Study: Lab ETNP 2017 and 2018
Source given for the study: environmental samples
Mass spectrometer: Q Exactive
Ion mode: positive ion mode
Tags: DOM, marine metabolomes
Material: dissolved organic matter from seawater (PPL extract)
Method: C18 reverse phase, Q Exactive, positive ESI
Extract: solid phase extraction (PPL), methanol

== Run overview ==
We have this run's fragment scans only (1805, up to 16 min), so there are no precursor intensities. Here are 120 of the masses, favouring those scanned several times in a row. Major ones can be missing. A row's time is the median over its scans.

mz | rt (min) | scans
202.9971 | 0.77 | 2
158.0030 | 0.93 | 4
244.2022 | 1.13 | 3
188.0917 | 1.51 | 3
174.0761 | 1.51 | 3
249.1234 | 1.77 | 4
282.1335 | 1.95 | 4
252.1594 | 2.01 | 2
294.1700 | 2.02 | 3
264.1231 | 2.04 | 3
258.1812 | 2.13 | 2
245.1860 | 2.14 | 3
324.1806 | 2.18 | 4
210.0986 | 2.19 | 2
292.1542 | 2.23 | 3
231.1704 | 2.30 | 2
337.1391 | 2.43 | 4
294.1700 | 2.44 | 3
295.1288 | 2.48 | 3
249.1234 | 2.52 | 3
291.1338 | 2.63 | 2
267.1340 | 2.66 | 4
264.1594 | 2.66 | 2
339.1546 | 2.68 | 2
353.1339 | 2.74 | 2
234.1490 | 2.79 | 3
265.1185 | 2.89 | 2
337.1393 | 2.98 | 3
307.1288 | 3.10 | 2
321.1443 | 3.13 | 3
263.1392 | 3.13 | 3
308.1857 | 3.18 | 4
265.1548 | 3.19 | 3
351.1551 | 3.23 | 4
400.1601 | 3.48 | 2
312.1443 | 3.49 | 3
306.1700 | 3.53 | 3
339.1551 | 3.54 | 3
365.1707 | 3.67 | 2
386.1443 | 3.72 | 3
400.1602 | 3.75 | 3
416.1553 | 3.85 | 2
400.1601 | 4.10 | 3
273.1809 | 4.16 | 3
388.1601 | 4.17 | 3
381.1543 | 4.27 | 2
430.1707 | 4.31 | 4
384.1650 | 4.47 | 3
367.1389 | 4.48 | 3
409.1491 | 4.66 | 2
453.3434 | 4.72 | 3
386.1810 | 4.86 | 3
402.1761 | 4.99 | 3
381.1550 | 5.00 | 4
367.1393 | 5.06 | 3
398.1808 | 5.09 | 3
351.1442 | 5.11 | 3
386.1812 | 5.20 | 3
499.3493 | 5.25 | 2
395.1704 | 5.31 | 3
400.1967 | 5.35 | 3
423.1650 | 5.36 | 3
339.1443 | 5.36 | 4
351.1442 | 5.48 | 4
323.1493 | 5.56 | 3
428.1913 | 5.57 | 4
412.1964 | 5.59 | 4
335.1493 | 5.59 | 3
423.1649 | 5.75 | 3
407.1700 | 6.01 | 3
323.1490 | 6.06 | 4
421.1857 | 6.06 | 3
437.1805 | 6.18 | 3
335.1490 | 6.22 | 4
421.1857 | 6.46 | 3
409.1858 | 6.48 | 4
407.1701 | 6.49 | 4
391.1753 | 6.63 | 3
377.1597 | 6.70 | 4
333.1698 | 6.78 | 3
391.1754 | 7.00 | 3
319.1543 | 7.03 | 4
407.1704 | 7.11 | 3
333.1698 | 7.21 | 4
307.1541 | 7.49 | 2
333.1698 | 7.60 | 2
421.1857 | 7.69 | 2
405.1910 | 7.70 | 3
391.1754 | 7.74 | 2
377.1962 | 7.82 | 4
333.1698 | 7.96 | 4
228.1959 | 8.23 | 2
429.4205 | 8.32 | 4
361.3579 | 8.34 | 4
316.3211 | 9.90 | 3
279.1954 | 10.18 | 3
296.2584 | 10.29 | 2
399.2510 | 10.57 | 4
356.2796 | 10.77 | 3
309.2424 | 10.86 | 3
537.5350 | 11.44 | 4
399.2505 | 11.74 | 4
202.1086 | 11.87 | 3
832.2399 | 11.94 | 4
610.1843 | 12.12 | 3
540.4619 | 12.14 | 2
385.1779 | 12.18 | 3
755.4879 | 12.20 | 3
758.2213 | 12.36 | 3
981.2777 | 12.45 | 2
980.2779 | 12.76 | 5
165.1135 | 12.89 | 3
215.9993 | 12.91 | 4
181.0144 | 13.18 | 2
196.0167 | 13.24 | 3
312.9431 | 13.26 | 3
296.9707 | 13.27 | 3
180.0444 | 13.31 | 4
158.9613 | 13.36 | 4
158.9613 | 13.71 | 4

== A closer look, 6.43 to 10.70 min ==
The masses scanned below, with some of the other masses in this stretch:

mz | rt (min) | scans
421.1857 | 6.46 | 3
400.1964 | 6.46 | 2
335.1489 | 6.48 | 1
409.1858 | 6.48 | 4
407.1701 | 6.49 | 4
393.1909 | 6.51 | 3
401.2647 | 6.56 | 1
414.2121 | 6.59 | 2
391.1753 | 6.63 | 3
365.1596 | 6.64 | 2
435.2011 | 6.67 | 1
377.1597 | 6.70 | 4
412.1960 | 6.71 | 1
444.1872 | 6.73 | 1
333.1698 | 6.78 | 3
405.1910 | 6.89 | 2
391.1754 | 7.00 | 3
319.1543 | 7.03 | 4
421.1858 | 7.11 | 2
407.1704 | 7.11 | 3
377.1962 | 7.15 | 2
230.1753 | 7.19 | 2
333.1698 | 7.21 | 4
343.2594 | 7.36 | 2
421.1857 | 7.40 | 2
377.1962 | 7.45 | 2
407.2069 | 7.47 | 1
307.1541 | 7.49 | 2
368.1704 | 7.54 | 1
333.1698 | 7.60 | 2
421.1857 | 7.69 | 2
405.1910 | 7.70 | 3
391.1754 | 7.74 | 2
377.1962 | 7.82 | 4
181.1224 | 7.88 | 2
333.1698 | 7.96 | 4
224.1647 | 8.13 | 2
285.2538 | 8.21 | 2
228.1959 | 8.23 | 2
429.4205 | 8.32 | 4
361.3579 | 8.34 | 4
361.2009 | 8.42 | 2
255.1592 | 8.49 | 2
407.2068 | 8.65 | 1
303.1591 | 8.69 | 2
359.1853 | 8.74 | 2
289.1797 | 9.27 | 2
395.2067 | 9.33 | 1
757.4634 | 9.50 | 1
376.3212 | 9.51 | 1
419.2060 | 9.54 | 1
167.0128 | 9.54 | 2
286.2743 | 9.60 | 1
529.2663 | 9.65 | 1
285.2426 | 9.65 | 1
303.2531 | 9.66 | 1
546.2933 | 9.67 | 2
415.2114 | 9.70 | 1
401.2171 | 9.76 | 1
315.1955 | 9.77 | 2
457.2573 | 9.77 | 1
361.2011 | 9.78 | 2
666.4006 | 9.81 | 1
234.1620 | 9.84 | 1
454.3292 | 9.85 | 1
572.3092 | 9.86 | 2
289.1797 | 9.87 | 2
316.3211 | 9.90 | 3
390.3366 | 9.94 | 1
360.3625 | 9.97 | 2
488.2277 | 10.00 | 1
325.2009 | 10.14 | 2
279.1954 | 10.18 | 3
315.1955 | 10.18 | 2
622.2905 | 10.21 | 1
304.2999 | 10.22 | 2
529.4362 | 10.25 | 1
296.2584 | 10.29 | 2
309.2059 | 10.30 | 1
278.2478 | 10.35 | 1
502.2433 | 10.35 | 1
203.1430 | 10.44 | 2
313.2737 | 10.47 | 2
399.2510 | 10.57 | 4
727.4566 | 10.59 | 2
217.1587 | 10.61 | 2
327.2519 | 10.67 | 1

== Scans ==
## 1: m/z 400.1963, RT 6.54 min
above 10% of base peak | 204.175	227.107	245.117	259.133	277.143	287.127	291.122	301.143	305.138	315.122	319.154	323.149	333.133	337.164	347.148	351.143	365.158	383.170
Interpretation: Losses from the precursor: NH3 to 383.170, H2O + NH3 to 365.158. The ion is C19H30NO8+. Estimated probability 1.00.

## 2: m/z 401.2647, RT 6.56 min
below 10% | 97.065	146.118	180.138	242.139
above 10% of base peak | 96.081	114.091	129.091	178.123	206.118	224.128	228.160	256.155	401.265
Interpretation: Tentatively COC(=O)CCCCCNC(=O)CCCCC(=O)NCCCCCC(=O)OC (C20H36N2O6, [M+H]+). Estimated probability 0.63.
Structure candidates for C20H36N2O6 [M+H]+, most likely first: COC(=O)CCCCCNC(=O)CCCCC(=O)NCCCCCC(=O)OC 63% | something else 37%

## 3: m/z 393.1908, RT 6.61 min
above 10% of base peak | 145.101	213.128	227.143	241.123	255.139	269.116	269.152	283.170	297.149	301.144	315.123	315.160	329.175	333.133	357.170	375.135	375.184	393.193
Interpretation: Losses from the precursor: 2 H2O to 357.170, CH2O2 + H2O to 329.175, C6H12O6 to 213.128. C21H29O7+; most likely C21H28O7 as [M+H]+. No structure assigned. Estimated probability 0.89.

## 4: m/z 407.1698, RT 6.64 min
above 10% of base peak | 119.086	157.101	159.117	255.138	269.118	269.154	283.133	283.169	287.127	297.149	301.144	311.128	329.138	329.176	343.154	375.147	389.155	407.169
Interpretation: Losses from the precursor: CH2O2 + H2O to 343.154. C21H27O8+; most likely C21H26O8 as [M+H]+. No structure assigned. Estimated probability 0.83.

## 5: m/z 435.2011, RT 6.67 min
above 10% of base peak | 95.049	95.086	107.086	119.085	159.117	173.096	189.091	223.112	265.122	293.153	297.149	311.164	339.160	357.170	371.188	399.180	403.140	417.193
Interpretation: Losses from the precursor: 2 H2O to 399.180. Tentative composition C23H31O8+. Estimated probability 0.86.
Structure candidates for C23H30O8 [M+H]+, most likely first: COC(=O)C1CC(OC(C)=O)C(=O)C2C1(C)CCC1C(O)OC(c3ccoc3)CC12C 9% | CC(=O)OCC(=O)C1(O)CCC2C3C(O)C(O)C4=CC(=O)CCC4(C)C3C(=O)CC21C 5% | something else 86%

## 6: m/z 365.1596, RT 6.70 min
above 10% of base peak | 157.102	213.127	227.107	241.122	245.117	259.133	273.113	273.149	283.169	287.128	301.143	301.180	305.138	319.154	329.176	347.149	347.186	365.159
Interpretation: Losses from the precursor: H2O to 347.149, CH2O2 to 319.154, C2H4O2 to 305.138, CH2O2 + H2O to 301.143. C19H25O7+; most likely C19H24O7 as [M+H]+. No structure assigned. Estimated probability 0.86.

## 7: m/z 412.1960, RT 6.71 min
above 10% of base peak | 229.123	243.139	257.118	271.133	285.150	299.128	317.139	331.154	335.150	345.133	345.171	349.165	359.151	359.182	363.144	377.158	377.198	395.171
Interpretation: C20H30NO8+; most likely C20H26O8 as [M+NH4]+. No structure assigned. Estimated probability 0.96.

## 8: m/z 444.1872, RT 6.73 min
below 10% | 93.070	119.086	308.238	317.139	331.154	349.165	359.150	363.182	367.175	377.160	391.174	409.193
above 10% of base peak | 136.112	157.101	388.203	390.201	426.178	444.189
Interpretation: Losses from the precursor: H2O to 426.178. Tentative composition C20H30NO10+. This scan alone may not settle the call.

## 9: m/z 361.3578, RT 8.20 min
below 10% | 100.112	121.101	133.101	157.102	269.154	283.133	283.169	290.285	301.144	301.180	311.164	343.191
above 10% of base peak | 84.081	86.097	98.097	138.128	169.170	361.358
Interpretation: Ion C24H45N2+; neutral C24H44N2, RDBE 4; structure open.

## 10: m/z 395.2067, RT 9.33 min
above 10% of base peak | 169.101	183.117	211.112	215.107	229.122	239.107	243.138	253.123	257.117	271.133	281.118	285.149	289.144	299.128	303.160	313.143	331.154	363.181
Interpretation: Likely calcium adduct ion: CaC15H35N2O7+. Estimated probability 0.56.

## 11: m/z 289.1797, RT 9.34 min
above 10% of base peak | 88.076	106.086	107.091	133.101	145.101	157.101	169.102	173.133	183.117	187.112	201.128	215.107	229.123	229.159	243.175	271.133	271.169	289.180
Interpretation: Losses from the precursor: H2O to 271.169, CH2O2 to 243.175, C2H4O2 to 229.159. The ion is C18H25O3+. Estimated probability 0.98.

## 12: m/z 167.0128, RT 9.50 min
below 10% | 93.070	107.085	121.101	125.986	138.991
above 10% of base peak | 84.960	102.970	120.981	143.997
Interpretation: Reads as inorganic or metal-containing ion. Estimated probability 0.80.

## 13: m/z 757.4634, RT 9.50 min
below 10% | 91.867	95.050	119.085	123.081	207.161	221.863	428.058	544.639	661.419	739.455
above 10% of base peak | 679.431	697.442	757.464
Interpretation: Losses from the precursor: C2H4O2 to 697.442. C42H65N2O10+; most likely C42H64N2O10 as [M+H]+. No structure assigned. Estimated probability 0.71.
Structure candidates for C42H64N2O10 [M+H]+, most likely first: CNCCNCC1(O)C2OC(=O)C=C2C2C(CC3(O)C2(C)CCC2C3(O)CC3CC(C(C)C4CCCC4)CCC4C(O)CCC2(C=O)C34OC(C)=O)C1O (in silico) 5% | CNCCNCC1(O)C2OC(=O)C=C2C2C(CC3(OC(C)=O)C2(C)CCC2C3(O)CC3CC(C(C)C4CCCC4)CCC4C(O)CCC2(C=O)C34O)C1O (in silico) 3% | CNCCNCC1(O)C2OC(=O)C=C2C2C(CC3(O)C2(C)CCC2C3(O)CC3CC(C(C)C4CCCC4)CCC4C(OC(C)=O)CCC2(C=O)C34O)C1O (in silico) 3% | something else 89%

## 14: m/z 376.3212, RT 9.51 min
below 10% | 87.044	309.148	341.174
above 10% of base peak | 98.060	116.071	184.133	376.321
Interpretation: C24H42NO2+; most likely C24H41NO2 as [M+H]+. No structure assigned. Estimated probability 0.74.

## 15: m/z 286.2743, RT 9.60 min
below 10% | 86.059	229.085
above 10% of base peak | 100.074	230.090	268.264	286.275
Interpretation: Losses from the precursor: H2O to 268.264. The ion is C17H36NO2+. This scan alone may not settle the call. Estimated probability 0.98.

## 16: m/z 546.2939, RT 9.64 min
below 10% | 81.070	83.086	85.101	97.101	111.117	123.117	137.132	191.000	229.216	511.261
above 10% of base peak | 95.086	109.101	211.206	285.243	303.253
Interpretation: Tentatively the lipid SQMG 14:0 (C23H44O11S, [M+NH4]+). Estimated probability 0.67.

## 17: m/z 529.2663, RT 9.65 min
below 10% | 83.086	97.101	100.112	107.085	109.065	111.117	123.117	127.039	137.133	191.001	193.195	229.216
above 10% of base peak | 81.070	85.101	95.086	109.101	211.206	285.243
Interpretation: Elutes with scan 16, and together they fit one molecule, C23H44O11S, as [M+NH4]+ there and [M+H]+ here. Probably SQMG 14:0, C23H44O11S, as [M+H]+. Estimated probability 0.82.

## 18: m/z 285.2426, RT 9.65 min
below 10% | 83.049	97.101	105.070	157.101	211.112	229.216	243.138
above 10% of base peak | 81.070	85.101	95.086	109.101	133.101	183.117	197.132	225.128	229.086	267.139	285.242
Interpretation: Tentative composition C17H33O3+.

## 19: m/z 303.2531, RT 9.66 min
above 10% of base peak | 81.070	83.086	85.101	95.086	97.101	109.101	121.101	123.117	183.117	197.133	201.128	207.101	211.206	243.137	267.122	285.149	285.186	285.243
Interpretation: Losses from the precursor: H2O to 285.243. Tentatively the lipid MG 14:0 (C17H34O4, [M+H]+). Estimated probability 0.61.

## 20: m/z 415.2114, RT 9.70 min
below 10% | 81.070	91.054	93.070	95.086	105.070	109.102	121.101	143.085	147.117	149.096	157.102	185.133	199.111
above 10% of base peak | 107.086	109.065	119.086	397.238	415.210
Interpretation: [M+H]+ of C24H30O6; probably Eplerenone, COC(=O)C1CC2=CC(=O)CCC2(C)C23OC2CC2(C)C(CCC24CCC(=O)O4)C13 or a near isomer. This scan alone may not settle the call. Estimated probability 0.75.
Structure candidates, most likely first: Eplerenone, COC(=O)C1CC2=CC(=O)CCC2(C)C23OC2CC2(C)C(CCC24CCC(=O)O4)C13 as [M+H]+ 40% | Dimethyldibenzylidene sorbitol, Cc1ccc(C2OC3COC(c4ccc(C)c(C)c4)OC3C(C(O)CO)O2)cc1C as [M+H]+ 7% | COC(=O)CC1C2(C)C3=C(C)CCCC3OC2C2OC(=O)C3(C)C=CC(=O)C1(C)C23 as [M+H]+ 6% | COCC(Cc1ccc(OC)c(OC)c1)C(COC)Cc1cc(OC)c2c(c1)OCO2 as [M+H-H2O]+ 3% | CC(=O)C1CC(=O)C2(C)C1(C)CC(=O)C13OC21C(=O)CC1C(C)(C)C(=O)CCC13C as [M+H]+ 3% | something else 41%

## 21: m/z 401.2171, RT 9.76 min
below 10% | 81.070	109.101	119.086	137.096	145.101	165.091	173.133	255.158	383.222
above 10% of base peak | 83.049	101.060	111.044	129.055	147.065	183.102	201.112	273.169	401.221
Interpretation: The ion at 201.112 would be the monomer if this is a proton-bound dimer. Low-mass fragments fit 147.065 C6H11O4+, 129.055 C6H9O3+, 111.044 C6H7O2+, 101.060 C5H9O2+, 83.049 C5H7O+. Tentative formulas, best first: C20H33O8+ 0.83. If right, neutral C20H32O8, [M+H]+. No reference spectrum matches.

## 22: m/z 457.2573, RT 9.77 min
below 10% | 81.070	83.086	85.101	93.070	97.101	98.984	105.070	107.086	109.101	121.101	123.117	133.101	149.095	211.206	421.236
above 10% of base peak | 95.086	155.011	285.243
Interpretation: Probably LPG 14:0, C20H41O9P, as [M+H]+. Estimated probability 0.86.

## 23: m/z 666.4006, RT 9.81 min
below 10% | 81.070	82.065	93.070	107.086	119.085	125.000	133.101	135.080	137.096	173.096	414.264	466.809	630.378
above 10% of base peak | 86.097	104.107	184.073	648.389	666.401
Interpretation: Formula only (level 4): ion C39H56NO8+; adduct uncertain.

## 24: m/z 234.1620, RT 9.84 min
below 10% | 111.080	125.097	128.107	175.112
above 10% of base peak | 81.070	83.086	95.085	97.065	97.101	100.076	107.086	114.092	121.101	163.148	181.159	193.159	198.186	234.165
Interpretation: Losses from the precursor: HCl to 198.186. Low-mass fragments fit 163.148 C12H19+, 107.086 C8H11+, 100.076 C5H10NO+, 97.101 C7H13+, 83.086 C6H11+. No formula scored well. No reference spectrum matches.

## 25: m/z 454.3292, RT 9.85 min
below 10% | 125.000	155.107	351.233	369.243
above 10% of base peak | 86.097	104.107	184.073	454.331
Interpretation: Probably LPC O-14:0, C22H48NO6P, as [M+H]+. Estimated probability 0.78.

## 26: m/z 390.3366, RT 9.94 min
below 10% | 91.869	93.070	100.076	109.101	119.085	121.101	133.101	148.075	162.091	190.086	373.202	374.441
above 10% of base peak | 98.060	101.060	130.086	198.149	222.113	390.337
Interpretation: The ion is C25H44NO2+. Estimated probability 0.97.

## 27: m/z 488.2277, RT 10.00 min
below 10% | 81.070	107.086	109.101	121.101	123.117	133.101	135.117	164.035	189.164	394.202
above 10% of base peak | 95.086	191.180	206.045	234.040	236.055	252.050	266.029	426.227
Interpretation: The ion is C26H34NO8+. Estimated probability 0.97.

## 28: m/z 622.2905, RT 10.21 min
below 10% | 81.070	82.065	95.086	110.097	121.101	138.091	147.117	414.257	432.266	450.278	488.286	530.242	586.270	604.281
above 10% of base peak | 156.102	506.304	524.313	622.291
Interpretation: Formula C36H42F2NO4P ([M+H]+), rings plus double bonds: 16. No structure assigned.

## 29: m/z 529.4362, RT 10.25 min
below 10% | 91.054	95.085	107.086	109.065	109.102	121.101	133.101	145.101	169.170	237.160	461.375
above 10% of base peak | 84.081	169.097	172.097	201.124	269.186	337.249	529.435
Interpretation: C33H57N2O3+; most likely C33H56N2O3 as [M+H]+. No structure assigned. Estimated probability 0.94.

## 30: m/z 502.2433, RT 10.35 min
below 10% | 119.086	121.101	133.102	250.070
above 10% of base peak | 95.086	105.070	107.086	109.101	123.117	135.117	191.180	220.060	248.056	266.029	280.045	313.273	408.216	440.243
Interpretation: The ion is C27H36NO8+. Estimated probability 0.97.

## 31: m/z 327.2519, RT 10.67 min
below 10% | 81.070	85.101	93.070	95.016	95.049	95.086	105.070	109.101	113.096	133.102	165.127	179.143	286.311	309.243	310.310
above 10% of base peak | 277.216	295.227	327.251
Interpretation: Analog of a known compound (CCCCCCC1OC23OC1CCC2CCC(O)C3O); mass difference +42.0470, +C3H6. Likely C19H34O4, observed as [M+H]+. The formula is firmer than the structure.

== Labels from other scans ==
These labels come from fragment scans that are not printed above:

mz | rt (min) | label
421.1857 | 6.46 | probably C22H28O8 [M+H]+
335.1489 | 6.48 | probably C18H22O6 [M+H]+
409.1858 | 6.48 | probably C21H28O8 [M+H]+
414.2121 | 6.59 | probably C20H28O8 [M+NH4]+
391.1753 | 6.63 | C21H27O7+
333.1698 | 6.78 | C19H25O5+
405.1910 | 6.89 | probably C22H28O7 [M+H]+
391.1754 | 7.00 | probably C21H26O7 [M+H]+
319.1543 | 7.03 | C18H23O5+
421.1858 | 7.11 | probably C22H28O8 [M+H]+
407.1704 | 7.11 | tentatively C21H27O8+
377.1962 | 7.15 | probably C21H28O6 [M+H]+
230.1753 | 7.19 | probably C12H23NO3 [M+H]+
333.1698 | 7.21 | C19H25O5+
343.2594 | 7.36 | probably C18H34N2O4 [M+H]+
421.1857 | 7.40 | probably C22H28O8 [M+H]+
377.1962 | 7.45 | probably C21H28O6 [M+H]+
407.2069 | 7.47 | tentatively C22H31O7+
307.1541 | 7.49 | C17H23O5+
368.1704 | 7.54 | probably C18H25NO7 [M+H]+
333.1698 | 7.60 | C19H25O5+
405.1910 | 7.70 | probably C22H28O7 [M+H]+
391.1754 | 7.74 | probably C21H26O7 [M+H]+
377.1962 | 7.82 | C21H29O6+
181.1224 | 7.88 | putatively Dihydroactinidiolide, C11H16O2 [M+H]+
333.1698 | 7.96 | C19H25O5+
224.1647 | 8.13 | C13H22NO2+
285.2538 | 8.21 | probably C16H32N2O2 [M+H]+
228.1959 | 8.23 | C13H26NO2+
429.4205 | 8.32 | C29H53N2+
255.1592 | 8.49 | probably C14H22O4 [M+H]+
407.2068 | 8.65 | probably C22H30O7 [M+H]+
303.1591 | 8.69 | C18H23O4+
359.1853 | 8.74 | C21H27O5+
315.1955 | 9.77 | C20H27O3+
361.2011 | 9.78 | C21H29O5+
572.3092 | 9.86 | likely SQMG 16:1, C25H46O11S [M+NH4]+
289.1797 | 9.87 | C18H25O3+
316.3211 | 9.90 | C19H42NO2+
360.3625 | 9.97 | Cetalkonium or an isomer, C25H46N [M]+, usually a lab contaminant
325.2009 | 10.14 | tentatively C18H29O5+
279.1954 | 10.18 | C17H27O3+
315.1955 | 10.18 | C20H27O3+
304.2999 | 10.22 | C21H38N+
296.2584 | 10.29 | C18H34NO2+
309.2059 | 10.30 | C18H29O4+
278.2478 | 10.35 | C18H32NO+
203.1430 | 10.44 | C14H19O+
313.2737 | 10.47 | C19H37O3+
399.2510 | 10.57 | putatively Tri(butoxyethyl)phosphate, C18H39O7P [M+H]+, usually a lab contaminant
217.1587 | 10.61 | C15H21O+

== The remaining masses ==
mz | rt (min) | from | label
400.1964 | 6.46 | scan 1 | C19H30NO8+
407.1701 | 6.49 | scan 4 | probably C21H26O8 [M+H]+
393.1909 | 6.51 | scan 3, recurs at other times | probably C21H28O7 [M+H]+ (perhaps background, or a peak's tail)
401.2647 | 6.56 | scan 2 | tentatively COC(=O)CCCCCNC(=O)CCCCC(=O)NCCCCCC(=O)OC, C20H36N2O6 [M+H]+, usually a lab contaminant
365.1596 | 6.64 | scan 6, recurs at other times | probably C19H24O7 [M+H]+ (perhaps background, or a peak's tail)
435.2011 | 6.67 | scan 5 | tentatively C23H31O8+
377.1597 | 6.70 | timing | probably [M+H-H2O]+ of the molecule that gives 412.1960 (C20H26O8)
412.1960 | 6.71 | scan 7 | probably C20H26O8 [M+NH4]+
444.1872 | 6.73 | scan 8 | tentatively C20H30NO10+
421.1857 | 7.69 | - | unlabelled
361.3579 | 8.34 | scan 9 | C24H45N2+
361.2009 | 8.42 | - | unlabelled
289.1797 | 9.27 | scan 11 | C18H25O3+
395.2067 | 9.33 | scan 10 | probably a calcium adduct ion
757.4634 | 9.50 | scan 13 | probably C42H64N2O10 [M+H]+
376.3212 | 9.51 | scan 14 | probably C24H41NO2 [M+H]+
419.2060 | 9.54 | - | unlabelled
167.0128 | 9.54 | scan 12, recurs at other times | probably an inorganic or metal-containing ion (perhaps background, or a peak's tail)
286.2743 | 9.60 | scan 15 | probably C17H36NO2+
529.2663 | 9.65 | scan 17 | likely SQMG 14:0, C23H44O11S [M+H]+
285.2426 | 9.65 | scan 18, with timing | probably [M+H-H2O]+ of the molecule that gives 303.2531 (tentatively MG 14:0)
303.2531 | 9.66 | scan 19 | tentatively MG 14:0, C17H34O4 [M+H]+
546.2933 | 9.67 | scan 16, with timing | probably [M+NH4]+ of the molecule that gives 529.2663 (likely SQMG 14:0)
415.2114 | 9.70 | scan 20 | likely Eplerenone or an isomer, C24H30O6 [M+H]+
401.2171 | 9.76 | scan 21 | unlabelled
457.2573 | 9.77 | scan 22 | likely LPG 14:0, C20H41O9P [M+H]+
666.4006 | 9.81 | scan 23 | C39H56NO8+
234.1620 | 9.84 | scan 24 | unlabelled
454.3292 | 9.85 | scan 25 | likely LPC O-14:0, C22H48NO6P [M+H]+
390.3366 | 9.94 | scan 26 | C25H44NO2+
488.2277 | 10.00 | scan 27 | C26H34NO8+
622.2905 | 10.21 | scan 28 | probably C36H42F2NO4P [M+H]+
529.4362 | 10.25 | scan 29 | probably C33H56N2O3 [M+H]+
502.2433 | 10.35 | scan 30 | C27H36NO8+
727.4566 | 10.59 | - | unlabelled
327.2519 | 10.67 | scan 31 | probably C19H34O4 [M+H]+

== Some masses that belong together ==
- At 6.71 min, 2 masses probably come from one molecule, C20H26O8: 412.1960 [M+NH4]+ and 377.1597 [M+H-H2O]+.
- At 9.65 min, 2 masses probably come from one molecule, likely SQMG 14:0 (C23H44O11S): 529.2663 [M+H]+ and 546.2933 [M+NH4]+.
- At 9.66 min, 2 masses probably come from one molecule, tentatively MG 14:0 (C17H34O4): 303.2531 [M+H]+ and 285.2426 [M+H-H2O]+.